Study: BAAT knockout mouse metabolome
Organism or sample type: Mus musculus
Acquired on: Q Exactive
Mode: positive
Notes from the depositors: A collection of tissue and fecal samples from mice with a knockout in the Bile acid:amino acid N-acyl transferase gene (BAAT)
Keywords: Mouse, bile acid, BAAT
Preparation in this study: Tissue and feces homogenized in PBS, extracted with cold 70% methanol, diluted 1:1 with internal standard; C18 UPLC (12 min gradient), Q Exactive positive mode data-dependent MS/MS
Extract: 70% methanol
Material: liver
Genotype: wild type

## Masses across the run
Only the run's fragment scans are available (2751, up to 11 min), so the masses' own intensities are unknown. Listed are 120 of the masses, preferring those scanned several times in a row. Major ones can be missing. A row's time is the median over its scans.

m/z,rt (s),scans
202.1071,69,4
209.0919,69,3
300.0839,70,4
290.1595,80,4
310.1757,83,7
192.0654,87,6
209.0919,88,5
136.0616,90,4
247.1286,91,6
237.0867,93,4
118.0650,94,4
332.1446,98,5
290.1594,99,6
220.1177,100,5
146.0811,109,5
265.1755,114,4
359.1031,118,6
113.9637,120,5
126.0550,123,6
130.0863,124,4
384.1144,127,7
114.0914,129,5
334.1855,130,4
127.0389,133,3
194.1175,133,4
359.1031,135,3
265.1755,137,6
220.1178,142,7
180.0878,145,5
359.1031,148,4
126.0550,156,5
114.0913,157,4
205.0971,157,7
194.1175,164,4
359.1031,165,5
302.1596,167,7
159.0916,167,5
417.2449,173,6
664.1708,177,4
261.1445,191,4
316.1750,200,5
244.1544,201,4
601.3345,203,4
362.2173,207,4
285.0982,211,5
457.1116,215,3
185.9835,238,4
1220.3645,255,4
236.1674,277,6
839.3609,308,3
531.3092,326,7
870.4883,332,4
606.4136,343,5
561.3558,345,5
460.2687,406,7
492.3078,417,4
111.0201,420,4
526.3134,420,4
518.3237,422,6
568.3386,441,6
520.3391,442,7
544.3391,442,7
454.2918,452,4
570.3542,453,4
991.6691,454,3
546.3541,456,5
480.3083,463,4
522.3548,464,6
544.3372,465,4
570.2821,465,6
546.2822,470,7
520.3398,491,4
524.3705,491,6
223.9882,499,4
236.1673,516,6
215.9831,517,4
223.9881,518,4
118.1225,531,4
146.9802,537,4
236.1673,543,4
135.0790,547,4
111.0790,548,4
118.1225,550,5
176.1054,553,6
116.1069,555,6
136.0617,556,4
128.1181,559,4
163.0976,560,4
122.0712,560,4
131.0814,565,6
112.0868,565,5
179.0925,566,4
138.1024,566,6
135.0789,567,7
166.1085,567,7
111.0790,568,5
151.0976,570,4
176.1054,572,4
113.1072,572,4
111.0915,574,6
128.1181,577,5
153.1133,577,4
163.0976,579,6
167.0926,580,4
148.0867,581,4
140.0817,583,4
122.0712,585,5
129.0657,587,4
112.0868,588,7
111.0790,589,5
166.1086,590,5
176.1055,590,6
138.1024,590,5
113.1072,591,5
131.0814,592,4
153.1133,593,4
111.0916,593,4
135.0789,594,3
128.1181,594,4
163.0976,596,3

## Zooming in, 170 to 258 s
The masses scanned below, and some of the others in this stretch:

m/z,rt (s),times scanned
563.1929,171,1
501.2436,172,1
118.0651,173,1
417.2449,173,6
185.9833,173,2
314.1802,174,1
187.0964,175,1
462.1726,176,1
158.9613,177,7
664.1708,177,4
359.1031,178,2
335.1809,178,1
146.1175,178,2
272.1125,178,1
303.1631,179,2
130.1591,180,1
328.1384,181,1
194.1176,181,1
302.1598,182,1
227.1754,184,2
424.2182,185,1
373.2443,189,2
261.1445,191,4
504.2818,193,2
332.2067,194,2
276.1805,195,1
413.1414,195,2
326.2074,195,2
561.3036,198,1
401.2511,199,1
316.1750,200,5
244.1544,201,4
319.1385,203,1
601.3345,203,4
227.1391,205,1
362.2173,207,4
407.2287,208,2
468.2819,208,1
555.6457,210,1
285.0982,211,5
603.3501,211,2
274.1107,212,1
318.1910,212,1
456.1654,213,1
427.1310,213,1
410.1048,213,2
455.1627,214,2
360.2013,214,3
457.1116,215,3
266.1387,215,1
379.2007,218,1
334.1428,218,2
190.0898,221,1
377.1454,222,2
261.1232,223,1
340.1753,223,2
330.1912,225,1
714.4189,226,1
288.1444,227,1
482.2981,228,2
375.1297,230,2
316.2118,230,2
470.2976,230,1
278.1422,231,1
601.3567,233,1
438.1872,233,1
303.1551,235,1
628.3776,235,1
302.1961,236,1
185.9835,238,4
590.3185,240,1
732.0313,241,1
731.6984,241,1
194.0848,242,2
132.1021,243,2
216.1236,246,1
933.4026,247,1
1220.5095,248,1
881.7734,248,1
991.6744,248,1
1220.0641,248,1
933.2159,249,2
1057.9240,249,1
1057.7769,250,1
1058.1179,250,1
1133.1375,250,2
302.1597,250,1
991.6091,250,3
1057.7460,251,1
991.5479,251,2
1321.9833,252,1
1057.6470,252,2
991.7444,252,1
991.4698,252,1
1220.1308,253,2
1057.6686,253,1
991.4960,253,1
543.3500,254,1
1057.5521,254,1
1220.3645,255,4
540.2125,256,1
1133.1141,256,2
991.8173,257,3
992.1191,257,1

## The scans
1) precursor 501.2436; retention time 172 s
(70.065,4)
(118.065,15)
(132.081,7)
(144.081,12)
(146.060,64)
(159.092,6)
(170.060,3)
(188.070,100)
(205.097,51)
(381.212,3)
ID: Ranked ion formulas (unconfirmed): C23H37N2O10+ 0.64. Assuming C23H37N2O10+: assigned ions: 205.097 C11H13N2O2+, 188.070 C11H10NO2+, 159.092 C10H11N2+, 146.060 C9H8NO+, 144.081 C10H10N+, 132.081 C9H10N+, 118.065 C8H8N+.

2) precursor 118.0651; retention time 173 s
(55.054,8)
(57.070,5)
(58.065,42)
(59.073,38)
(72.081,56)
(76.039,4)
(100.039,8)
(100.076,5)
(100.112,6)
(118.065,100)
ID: The ion is C8H8N+.

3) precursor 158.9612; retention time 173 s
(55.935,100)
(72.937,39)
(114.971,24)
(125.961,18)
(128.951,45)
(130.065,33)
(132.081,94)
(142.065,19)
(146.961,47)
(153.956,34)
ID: Reads as inorganic or metal-containing ion.

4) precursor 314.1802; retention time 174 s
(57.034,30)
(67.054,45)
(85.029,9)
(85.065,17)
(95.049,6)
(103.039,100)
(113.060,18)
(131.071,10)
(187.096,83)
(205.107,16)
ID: Ranked ion formulas (unconfirmed): C12H28NO8+ 0.89. Top candidate: [M+NH4]+ of C12H24O8. Assuming C12H28NO8+: peaks explained: 205.107 C9H17O5+, 187.096 C9H15O4+, 131.071 C6H11O3+, 113.060 C6H9O2+, 103.039 C4H7O3+, 95.049 C6H7O+, 85.065 C5H9O+, 85.029 C4H5O2+, 67.054 C5H7+, 57.034 C3H5O+.

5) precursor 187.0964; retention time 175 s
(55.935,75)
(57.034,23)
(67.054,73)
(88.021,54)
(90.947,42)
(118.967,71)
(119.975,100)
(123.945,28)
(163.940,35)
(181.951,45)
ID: Reads as inorganic or metal-containing ion.

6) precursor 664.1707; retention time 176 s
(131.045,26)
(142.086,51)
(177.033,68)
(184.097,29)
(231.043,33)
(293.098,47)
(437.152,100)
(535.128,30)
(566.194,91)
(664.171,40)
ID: Losses from the precursor: H3PO4 to 566.194, C5H7NO3 to 535.128. By mass alone: 142.086 C7H12NO2+.

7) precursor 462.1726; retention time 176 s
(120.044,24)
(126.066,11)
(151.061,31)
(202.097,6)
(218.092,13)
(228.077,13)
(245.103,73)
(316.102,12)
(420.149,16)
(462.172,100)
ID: By mass alone: 151.061 C6H7N4O+, 126.066 C5H8N3O+.

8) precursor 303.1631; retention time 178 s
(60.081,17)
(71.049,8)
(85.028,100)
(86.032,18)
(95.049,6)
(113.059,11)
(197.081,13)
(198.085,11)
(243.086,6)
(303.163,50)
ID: Tentatively the lipid CAR 7:2;O2 (C14H23NO6, [M+H]+). What was isolated is the M+1 isotope of that ion.

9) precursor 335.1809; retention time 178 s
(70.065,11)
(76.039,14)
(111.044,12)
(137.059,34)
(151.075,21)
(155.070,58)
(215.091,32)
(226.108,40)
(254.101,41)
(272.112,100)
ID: Ranked ion formulas (unconfirmed): C14H27N2O7+ 0.60. Assuming C14H27N2O7+: fragment formulas: 272.112 C12H18NO6+, 254.101 C12H16NO5+, 226.108 C11H16NO4+, 215.091 C10H15O5+, 155.070 C8H11O3+, 151.075 C9H11O2+, 137.059 C8H9O2+, 111.044 C6H7O2+, 76.039 C2H6NO2+, 70.065 C4H8N+.

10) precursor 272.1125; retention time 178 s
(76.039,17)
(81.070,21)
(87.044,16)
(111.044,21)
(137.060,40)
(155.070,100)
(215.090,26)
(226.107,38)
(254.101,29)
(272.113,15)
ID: The ion is C12H18NO6+. Likely class: Carboxylic acids and derivatives.
Fragment ions:
76.039: C2H6NO2+
81.070: C6H9+
87.044: C4H7O2+
111.044: C6H7O2+
137.060: C8H9O2+
155.070: C8H11O3+
215.090: C10H15O5+ loss of C2H3NO
226.107: C11H16NO4+ loss of CH2O2
254.101: C12H16NO5+ loss of H2O
272.113: C12H18NO6+ (precursor)

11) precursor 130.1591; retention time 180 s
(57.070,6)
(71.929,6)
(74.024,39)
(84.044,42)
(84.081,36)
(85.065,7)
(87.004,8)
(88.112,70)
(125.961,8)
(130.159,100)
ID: Tentative composition C8H20N+.

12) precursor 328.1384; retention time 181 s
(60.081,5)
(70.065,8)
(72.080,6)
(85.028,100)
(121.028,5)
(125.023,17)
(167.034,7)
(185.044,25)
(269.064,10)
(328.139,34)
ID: The ion is C15H22NO7+.
Fragment ions:
60.081: C3H10N+
70.065: C4H8N+
72.080: C4H10N+
85.028: C4H5O2+
121.028: C7H5O2+
125.023: C6H5O3+
167.034: C8H7O4+
185.044: C8H9O5+
328.139: C15H22NO7+ (precursor)

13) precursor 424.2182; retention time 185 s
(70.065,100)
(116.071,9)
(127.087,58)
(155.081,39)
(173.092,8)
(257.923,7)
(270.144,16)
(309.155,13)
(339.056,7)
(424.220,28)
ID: [M+H]+ of C19H29N5O6; probably NCC(=O)N1CCCC1C(=O)N1CCCC1C(=O)NCC(=O)N1CCCC1C(=O)O or a near isomer. Likely class: Polypeptides.
Fragment ions:
70.065: C4H8N+
116.071: C5H10NO2+
127.087: C6H11N2O+
155.081: C7H11N2O2+
173.092: C7H13N2O3+
270.144: C12H20N3O4+
309.155: C14H21N4O4+
424.220: C19H30N5O6+ (precursor)

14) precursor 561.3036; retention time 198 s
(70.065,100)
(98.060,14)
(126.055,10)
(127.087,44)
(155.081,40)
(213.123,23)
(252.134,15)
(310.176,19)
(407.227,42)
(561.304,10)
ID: Likely formula C27H40N6O7 ([M+H]+, ion C27H41N6O7+). Likely class: Polypeptides.
Fragment ions:
70.065: C4H8N+
98.060: C5H8NO+
126.055: C6H8NO2+
127.087: C6H11N2O+
155.081: C7H11N2O2+
213.123: C10H17N2O3+
252.134: C12H18N3O3+
310.176: C15H24N3O4+
407.227: C20H31N4O5+
561.304: C27H41N6O7+ (precursor)
Candidates for C27H40N6O7 [M+H]+, with the chance of each:
0.47 NCC(=O)N1CCCC1C(=O)N1CCCC1C(=O)N1CCCC1C(=O)N1CCCC1C(=O)N1CCCC1C(=O)O
0.03 O=C(NCC(=O)N1CCCC1C(=O)N1CCCC1C(=O)N1CCCC1C(=O)N1CCCC1C(=O)O)C1CCCN1 (in silico)
0.50 not listed

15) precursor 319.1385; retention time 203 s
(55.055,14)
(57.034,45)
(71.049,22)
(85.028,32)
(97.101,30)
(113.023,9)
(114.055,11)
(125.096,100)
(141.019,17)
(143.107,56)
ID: The ion is C14H23O8+.
Fragment ions:
55.055: C4H7+
57.034: C3H5O+
71.049: C4H7O+
85.028: C4H5O2+
97.101: C7H13+
113.023: C5H5O3+
125.096: C8H13O+
141.019: C6H5O4+
143.107: C8H15O2+

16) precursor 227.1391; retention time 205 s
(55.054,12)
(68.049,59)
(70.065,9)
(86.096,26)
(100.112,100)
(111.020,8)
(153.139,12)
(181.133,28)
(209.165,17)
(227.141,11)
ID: Likely formula C11H18N2O3 ([M+H]+, ion C11H19N2O3+). Likely class: Carboxylic acids and derivatives.
Fragment ions:
55.054: C4H7+
68.049: C4H6N+
70.065: C4H8N+
86.096: C5H12N+
100.112: C6H14N+
153.139: C9H17N2+ loss of C2H2O3
181.133: C10H17N2O+ loss of CH2O2
227.141: C11H19N2O3+ (precursor)
Candidates for C11H18N2O3 [M+H]+, with the chance of each:
0.11 CCC(C)C(NC(=O)C1CC=CN1)C(=O)O (in silico)
0.89 not listed

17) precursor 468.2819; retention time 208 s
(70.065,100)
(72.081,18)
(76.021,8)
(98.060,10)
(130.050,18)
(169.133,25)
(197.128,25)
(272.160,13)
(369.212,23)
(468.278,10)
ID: Likely formula C22H37N5O6 ([M+H]+, ion C22H38N5O6+). Likely class: Polypeptides.
Fragment ions:
70.065: C4H8N+
72.081: C4H10N+
98.060: C5H8NO+
130.050: C5H8NO3+
169.133: C9H17N2O+
197.128: C10H17N2O2+
272.160: C12H22N3O4+
369.212: C17H29N4O5+ loss of C5H9NO
468.278: C22H38N5O6+ (precursor)
Candidates for C22H37N5O6 [M+H]+, with the chance of each:
0.20 CC(C)C(N)C(=O)N1CCCC1C(=O)N1CCCC1C(=O)NC(C(=O)NCC(=O)O)C(C)C (in silico)
0.80 not listed

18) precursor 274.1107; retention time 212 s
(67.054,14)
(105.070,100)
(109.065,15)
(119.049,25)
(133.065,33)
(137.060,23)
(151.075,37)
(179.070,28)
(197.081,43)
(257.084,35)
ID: Tentative composition C12H20NO4S+.
Fragment ions:
67.054: C5H7+
105.070: C8H9+
109.065: C7H9O+
119.049: C8H7O+
133.065: C9H9O+
137.060: C8H9O2+
151.075: C9H11O2+
179.070: C10H11O3+
197.081: C10H13O4+ loss of C2H7NS
257.084: C12H17O4S+ loss of NH3

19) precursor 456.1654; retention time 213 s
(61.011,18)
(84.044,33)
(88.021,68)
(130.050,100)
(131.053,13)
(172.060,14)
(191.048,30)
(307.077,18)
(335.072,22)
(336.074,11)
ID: Tentative composition C17H26N7O6S+. Likely class: Carboxylic acids and derivatives.
Fragment ions:
61.011: C2H5S+
84.044: C4H6NO+
88.021: C3H6NS+
130.050: C5H8NO3+
172.060: C7H10NO4+
307.077: C11H11N6O5+
335.072: C12H11N6O6+
Candidates for C17H25N7O6S [M+H]+, with the chance of each:
0.23 CN(CSCC(NC(=O)CCC(N)C(=O)O)C(=O)NCC(=O)O)N=Nc1cccnc1
0.77 not listed

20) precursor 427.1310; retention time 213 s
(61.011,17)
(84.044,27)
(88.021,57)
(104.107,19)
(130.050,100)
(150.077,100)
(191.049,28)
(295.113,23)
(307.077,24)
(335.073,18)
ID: The ion is C14H27N4O7S2+. This ion alone may not settle the call.
Fragment ions:
61.011: C2H5S+
84.044: C4H6NO+
88.021: C3H6NS+
104.107: C5H14NO+
130.050: C5H8NO3+
295.113: C11H23N2O3S2+
307.077: C11H19N2O4S2+
335.073: C12H19N2O5S2+ loss of C2H8N2O2

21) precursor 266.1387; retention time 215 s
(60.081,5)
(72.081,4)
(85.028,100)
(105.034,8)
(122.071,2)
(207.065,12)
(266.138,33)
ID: C14H20NO4, seen as [M]+. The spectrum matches Benzoyl-carnitine, c1(C(=O)OC(CC(=O)O)C[N+](C)(C)C)ccccc1 (MSI level 2). No standard was run, so an isomer is possible. (Benzene and substituted derivatives).
Fragment ions:
60.081: C3H10N+ protonated trimethylamine
85.028: C4H5O2+ acylcarnitine marker
105.034: C7H5O+ benzoyl
207.065: C11H11O4+ loss of C3H9N
266.138: C14H20NO4+ (precursor)

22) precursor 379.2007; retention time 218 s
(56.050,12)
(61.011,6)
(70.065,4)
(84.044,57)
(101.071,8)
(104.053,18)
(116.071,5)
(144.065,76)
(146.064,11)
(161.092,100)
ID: Ion C23H27N2O3+; neutral C23H26N2O3, RDBE 12; structure open.
Fragment ions:
56.050: C3H6N+
70.065: C4H8N+
84.044: C4H6NO+
101.071: C4H9N2O+
116.071: C5H10NO2+
144.065: C6H10NO3+
161.092: C6H13N2O3+

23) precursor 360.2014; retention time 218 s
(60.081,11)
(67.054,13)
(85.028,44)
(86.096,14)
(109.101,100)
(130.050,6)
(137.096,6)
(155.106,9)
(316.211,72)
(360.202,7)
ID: The ion is C17H30NO7+. Likely class: Fatty Acyls.
Fragment ions:
60.081: C3H10N+
67.054: C5H7+
85.028: C4H5O2+
86.096: C5H12N+
109.101: C8H13+
130.050: C5H8NO3+
137.096: C9H13O+
155.106: C9H15O2+
316.211: C16H30NO5+ loss of CO2
360.202: C17H30NO7+ (precursor)

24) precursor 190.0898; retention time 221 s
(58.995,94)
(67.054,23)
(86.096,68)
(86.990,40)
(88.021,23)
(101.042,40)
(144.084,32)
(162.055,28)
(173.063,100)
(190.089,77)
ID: Likely formula C8H15NO2S ([M+H]+, ion C8H16NO2S+). Likely class: Carboxylic acids and derivatives.
Fragment ions:
58.995: C2H3S+
67.054: C5H7+
86.096: C5H12N+
86.990: C3H3OS+
88.021: C3H6NS+
101.042: C5H9S+ loss of C3H7NO2
144.084: C7H14NS+ loss of CH2O2
173.063: C8H13O2S+ loss of NH3
190.089: C8H16NO2S+ (precursor)
Candidates for C8H15NO2S [M+H]+, with the chance of each:
0.35 2-(2-methylpropyl)-1,3-thiazolidine-4-carboxylic acid, CC(C)CC1NC(C(=O)O)CS1
0.17 2-butyl-1,3-thiazolidine-4-carboxylic acid, CCCCC1NC(C(=O)O)CS1
0.03 2-butan-2-yl-1,3-thiazolidine-4-carboxylic acid, CCC(C)C1NC(C(=O)O)CS1
0.45 not listed

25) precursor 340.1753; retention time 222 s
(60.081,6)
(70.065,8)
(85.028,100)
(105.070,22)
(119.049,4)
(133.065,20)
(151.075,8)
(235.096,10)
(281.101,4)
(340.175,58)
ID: The ion is C17H26NO6+. Likely class: Fatty Acyls.
Fragment ions:
60.081: C3H10N+
70.065: C4H8N+
85.028: C4H5O2+
105.070: C8H9+
133.065: C9H9O+
151.075: C9H11O2+
235.096: C13H15O4+
281.101: C14H17O6+ loss of C3H9N
340.175: C17H26NO6+ (precursor)

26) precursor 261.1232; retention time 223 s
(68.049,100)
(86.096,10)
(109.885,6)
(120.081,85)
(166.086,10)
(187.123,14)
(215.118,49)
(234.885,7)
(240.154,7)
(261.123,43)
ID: Likely formula C14H16N2O3 ([M+H]+, ion C14H17N2O3+).
Fragment ions:
68.049: C4H6N+
86.096: C5H12N+
166.086: C9H12NO2+ loss of C5H5NO
187.123: C12H15N2+ loss of C2H2O3
215.118: C13H15N2O+ loss of CH2O2
261.123: C14H17N2O3+ (precursor)
Candidates for C14H16N2O3 [M+H]+, with the chance of each:
0.16 cyclo(-L-Phe-D-6-Hyp), O=C1C(Cc2ccccc2)N=C(O)C2(O)CCCN12
0.06 cyclo(Phe-4-Hyp), O=C1C(Cc2ccccc2)N=C(O)C2CC(O)CN12
0.05 O=C(O)C(Cc1ccccc1)NC(=O)C1CC=CN1 (in silico)
0.05 3S-hydroxylcyclo(S-Pro-S-Phe), O=C1NC(Cc2ccccc2)C(=O)N2C(O)CCC12
0.68 not listed

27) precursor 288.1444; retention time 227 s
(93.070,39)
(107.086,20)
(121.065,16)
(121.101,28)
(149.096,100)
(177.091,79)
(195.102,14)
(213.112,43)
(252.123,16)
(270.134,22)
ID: Likely formula C13H21NO6 ([M+H]+, ion C13H22NO6+). Likely class: Carboxylic acids and derivatives.
Fragment ions:
93.070: C7H9+
107.086: C8H11+
121.065: C8H9O+
121.101: C9H13+
149.096: C10H13O+
177.091: C11H13O2+
195.102: C11H15O3+ loss of C2H7NO3
213.112: C11H17O4+ loss of C2H5NO2
252.123: C13H18NO4+ loss of 2 H2O
270.134: C13H20NO5+ loss of H2O

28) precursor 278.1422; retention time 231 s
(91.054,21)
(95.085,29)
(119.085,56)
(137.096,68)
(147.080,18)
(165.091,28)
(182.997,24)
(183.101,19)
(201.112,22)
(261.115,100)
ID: Likely formula C12H20O4S ([M+NH4]+, ion C12H24NO4S+).
Fragment ions:
91.054: C7H7+
95.085: C7H11+
119.085: C9H11+
137.096: C9H13O+
147.080: C10H11O+
165.091: C10H13O2+
183.101: C10H15O3+
201.112: C10H17O4+ loss of C2H7NS
261.115: C12H21O4S+ loss of NH3

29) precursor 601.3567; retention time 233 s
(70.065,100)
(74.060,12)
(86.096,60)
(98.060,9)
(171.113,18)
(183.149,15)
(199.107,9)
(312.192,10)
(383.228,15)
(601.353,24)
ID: Likely formula C27H48N6O9 ([M+H]+, ion C27H49N6O9+). Likely class: Polypeptides.
Fragment ions:
70.065: C4H8N+
74.060: C3H8NO+
86.096: C5H12N+
98.060: C5H8NO+
171.113: C8H15N2O2+
183.149: C10H19N2O+
199.107: C9H15N2O3+
312.192: C15H26N3O4+
601.353: C27H49N6O9+ (precursor)
Candidates for C27H48N6O9 [M+H]+, with the chance of each:
0.15 CCC(C)C(NC(=O)C1CCCN1C(=O)C(N)C(C)O)C(=O)NC(C)C(=O)NC(C(=O)NC(C(=O)O)C(C)C)C(C)O (in silico)
0.85 not listed

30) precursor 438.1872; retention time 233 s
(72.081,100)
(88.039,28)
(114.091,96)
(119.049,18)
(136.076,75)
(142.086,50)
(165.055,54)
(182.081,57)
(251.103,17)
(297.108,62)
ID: Likely formula C20H27N3O8 ([M+H]+, ion C20H28N3O8+). Likely class: Polypeptides.
Fragment ions:
72.081: C4H10N+
88.039: C3H6NO2+
114.091: C6H12NO+
119.049: C8H7O+
136.076: C8H10NO+
142.086: C7H12NO2+
165.055: C9H9O3+
182.081: C9H12NO3+
251.103: C12H15N2O4+
297.108: C13H17N2O6+
Candidates for C20H27N3O8 [M+H]+, with the chance of each:
0.22 CC(=O)NC(C(=O)NC(CC(=O)O)C(=O)NC(Cc1ccc(O)cc1)C(=O)O)C(C)C (in silico)
0.78 not listed

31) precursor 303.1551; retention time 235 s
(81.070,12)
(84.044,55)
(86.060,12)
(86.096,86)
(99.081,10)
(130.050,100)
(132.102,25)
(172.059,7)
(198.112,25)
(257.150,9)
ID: Likely formula C13H22N2O6 ([M+H]+, ion C13H23N2O6+). Likely class: Carboxylic acids and derivatives.
Fragment ions:
81.070: C6H9+
84.044: C4H6NO+
86.060: C4H8NO+
86.096: C5H12N+
99.081: C6H11O+
130.050: C5H8NO3+
132.102: C6H14NO2+
172.059: C7H10NO4+
198.112: C10H16NO3+
257.150: C12H21N2O4+ loss of CH2O2
Candidates for C13H22N2O6 [M+H]+, with the chance of each:
0.19 CC(=O)NC(CCC(=O)NC(CC(C)C)C(=O)O)C(=O)O (in silico)
0.81 not listed

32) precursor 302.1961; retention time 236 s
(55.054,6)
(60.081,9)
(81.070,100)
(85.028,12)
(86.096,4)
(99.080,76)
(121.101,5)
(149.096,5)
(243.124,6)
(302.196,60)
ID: The ion is C15H28NO5+.
Fragment ions:
55.054: C4H7+
60.081: C3H10N+
81.070: C6H9+
85.028: C4H5O2+
86.096: C5H12N+
99.080: C6H11O+
121.101: C9H13+
149.096: C10H13O+
302.196: C15H28NO5+ (precursor)

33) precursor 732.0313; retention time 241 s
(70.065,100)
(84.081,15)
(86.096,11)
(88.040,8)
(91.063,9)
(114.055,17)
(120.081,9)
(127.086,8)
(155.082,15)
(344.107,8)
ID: By mass alone: 155.082 C7H11N2O2+, 127.086 C6H11N2O+, 114.055 C5H8NO2+, 88.040 C3H6NO2+, 86.096 C5H12N+, 84.081 C5H10N+, 70.065 C4H8N+.

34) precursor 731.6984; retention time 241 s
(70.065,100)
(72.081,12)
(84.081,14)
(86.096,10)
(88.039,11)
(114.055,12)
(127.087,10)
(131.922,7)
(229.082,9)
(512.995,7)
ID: By mass alone: 127.087 C6H11N2O+, 114.055 C5H8NO2+, 88.039 C3H6NO2+, 86.096 C5H12N+, 84.081 C5H10N+, 72.081 C4H10N+, 70.065 C4H8N+.

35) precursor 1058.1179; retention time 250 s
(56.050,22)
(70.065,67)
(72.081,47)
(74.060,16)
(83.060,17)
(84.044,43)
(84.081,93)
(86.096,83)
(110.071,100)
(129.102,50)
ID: By mass alone: 110.071 C5H8N3+, 86.096 C5H12N+, 84.081 C5H10N+, 84.044 C4H6NO+, 83.060 C4H7N2+, 74.060 C3H8NO+, 72.081 C4H10N+, 70.065 C4H8N+, 56.050 C3H6N+.

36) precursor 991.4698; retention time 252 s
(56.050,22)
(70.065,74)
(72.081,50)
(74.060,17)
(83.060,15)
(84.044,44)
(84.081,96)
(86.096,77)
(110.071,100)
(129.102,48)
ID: By mass alone: 110.071 C5H8N3+, 86.096 C5H12N+, 84.081 C5H10N+, 84.044 C4H6NO+, 83.060 C4H7N2+, 74.060 C3H8NO+, 72.081 C4H10N+, 70.065 C4H8N+, 56.050 C3H6N+.

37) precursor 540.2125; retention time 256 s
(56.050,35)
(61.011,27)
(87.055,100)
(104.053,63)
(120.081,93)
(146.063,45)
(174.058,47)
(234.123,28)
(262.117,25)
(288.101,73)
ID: Likely formula C23H33N5O8S ([M+H]+, ion C23H34N5O8S+). Likely class: Polypeptides.
Fragment ions:
56.050: C3H6N+
61.011: C2H5S+
87.055: C3H7N2O+
104.053: C4H10NS+
146.063: C6H12NOS+
174.058: C7H12NO2S+
234.123: C12H16N3O2+
262.117: C13H16N3O3+
Candidates for C23H33N5O8S [M+H]+, with the chance of each:
0.23 CSCCC(NC(C)=O)C(=O)NC(CC(N)=O)C(=O)NC(Cc1ccccc1)C(=O)NC(CO)C(=O)O (in silico)
0.77 not listed

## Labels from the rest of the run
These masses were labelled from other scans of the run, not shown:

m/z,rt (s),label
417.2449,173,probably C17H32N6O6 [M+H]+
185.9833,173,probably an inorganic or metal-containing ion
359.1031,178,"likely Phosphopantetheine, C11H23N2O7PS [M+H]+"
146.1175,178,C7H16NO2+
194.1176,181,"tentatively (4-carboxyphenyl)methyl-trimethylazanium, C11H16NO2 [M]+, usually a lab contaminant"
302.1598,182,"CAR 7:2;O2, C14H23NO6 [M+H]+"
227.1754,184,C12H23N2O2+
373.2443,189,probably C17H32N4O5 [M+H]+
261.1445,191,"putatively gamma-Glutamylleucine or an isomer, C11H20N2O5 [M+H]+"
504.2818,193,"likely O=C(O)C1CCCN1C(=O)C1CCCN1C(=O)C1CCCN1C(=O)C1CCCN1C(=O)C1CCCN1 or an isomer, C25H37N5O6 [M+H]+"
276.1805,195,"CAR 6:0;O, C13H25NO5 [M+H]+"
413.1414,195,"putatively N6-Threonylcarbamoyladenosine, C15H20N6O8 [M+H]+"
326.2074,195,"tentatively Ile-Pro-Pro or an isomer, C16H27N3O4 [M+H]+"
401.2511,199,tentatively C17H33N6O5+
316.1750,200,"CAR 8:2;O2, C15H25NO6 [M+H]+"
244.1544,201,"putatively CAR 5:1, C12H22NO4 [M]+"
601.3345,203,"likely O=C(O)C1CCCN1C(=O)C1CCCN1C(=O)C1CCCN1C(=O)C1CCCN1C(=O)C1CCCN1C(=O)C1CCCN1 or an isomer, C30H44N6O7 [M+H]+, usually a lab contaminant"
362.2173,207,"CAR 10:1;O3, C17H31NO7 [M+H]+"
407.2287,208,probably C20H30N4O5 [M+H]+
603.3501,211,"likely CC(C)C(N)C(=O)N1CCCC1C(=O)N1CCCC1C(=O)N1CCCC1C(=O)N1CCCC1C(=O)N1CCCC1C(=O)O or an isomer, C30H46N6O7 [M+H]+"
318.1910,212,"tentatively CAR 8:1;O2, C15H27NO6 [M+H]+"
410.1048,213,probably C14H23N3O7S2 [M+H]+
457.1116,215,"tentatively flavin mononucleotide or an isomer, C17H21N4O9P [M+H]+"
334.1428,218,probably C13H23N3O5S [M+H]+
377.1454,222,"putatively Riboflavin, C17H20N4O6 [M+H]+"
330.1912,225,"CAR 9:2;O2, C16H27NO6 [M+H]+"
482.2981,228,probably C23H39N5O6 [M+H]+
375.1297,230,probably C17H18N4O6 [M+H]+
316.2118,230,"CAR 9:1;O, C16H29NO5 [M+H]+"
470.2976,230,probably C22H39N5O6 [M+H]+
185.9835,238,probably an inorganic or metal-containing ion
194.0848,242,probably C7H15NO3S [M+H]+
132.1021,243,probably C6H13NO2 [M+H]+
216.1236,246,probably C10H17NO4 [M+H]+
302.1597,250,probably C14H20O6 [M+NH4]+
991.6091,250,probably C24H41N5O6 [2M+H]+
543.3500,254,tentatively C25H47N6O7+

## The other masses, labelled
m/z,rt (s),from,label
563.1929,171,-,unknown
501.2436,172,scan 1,unknown
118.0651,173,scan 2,probably C8H8N+
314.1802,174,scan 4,unknown
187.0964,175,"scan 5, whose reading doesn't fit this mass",unknown
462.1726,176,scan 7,unknown
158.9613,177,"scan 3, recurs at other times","probably an inorganic or metal-containing ion (perhaps background, or a peak's tail)"
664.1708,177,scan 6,unknown
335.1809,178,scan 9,unknown
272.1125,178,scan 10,C12H18NO6+
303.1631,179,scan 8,perhaps an isotope peak of C14H24NO6+
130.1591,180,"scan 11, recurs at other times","tentatively C8H20N+ (perhaps background, or a peak's tail)"
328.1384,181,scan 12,C15H22NO7+
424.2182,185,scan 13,"likely NCC(=O)N1CCCC1C(=O)N1CCCC1C(=O)NCC(=O)N1CCCC1C(=O)O or an isomer, C19H29N5O6 [M+H]+"
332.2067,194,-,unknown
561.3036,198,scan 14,probably C27H40N6O7 [M+H]+
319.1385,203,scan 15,C14H23O8+
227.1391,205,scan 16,probably C11H18N2O3 [M+H]+
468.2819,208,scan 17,probably C22H37N5O6 [M+H]+
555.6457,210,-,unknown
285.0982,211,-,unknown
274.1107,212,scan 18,tentatively C12H20NO4S+
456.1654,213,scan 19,tentatively C17H26N7O6S+
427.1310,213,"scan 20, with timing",probably [M+NH4]+ of the molecule that gives 410.1048 (C14H23N3O7S2)
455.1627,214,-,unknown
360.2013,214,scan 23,C17H30NO7+
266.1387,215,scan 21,"putatively Benzoyl-carnitine, C14H20NO4 [M]+"
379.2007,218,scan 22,C23H27N2O3+
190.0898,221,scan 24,probably C8H15NO2S [M+H]+
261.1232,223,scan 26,probably C14H16N2O3 [M+H]+
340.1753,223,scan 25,C17H26NO6+
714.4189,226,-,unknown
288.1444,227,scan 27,probably C13H21NO6 [M+H]+
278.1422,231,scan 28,probably C12H20O4S [M+NH4]+
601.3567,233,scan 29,probably C27H48N6O9 [M+H]+
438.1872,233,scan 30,probably C20H27N3O8 [M+H]+
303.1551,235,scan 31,probably C13H22N2O6 [M+H]+
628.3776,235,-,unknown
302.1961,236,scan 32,C15H28NO5+
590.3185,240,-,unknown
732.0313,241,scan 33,unknown
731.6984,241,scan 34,unknown
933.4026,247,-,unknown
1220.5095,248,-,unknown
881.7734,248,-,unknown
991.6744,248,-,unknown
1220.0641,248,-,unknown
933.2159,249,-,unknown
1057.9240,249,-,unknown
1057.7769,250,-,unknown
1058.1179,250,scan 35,unknown
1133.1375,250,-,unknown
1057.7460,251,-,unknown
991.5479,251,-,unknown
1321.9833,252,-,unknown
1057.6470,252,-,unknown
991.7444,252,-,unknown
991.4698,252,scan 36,unknown
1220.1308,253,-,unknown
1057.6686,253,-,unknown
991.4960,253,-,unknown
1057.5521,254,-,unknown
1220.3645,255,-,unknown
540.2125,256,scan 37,probably C23H33N5O8S [M+H]+
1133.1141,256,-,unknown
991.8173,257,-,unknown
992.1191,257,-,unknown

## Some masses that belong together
- At 213 s, 2 masses probably come from one molecule, C14H23N3O7S2: 410.1048 [M+H]+ and 427.1310 [M+NH4]+.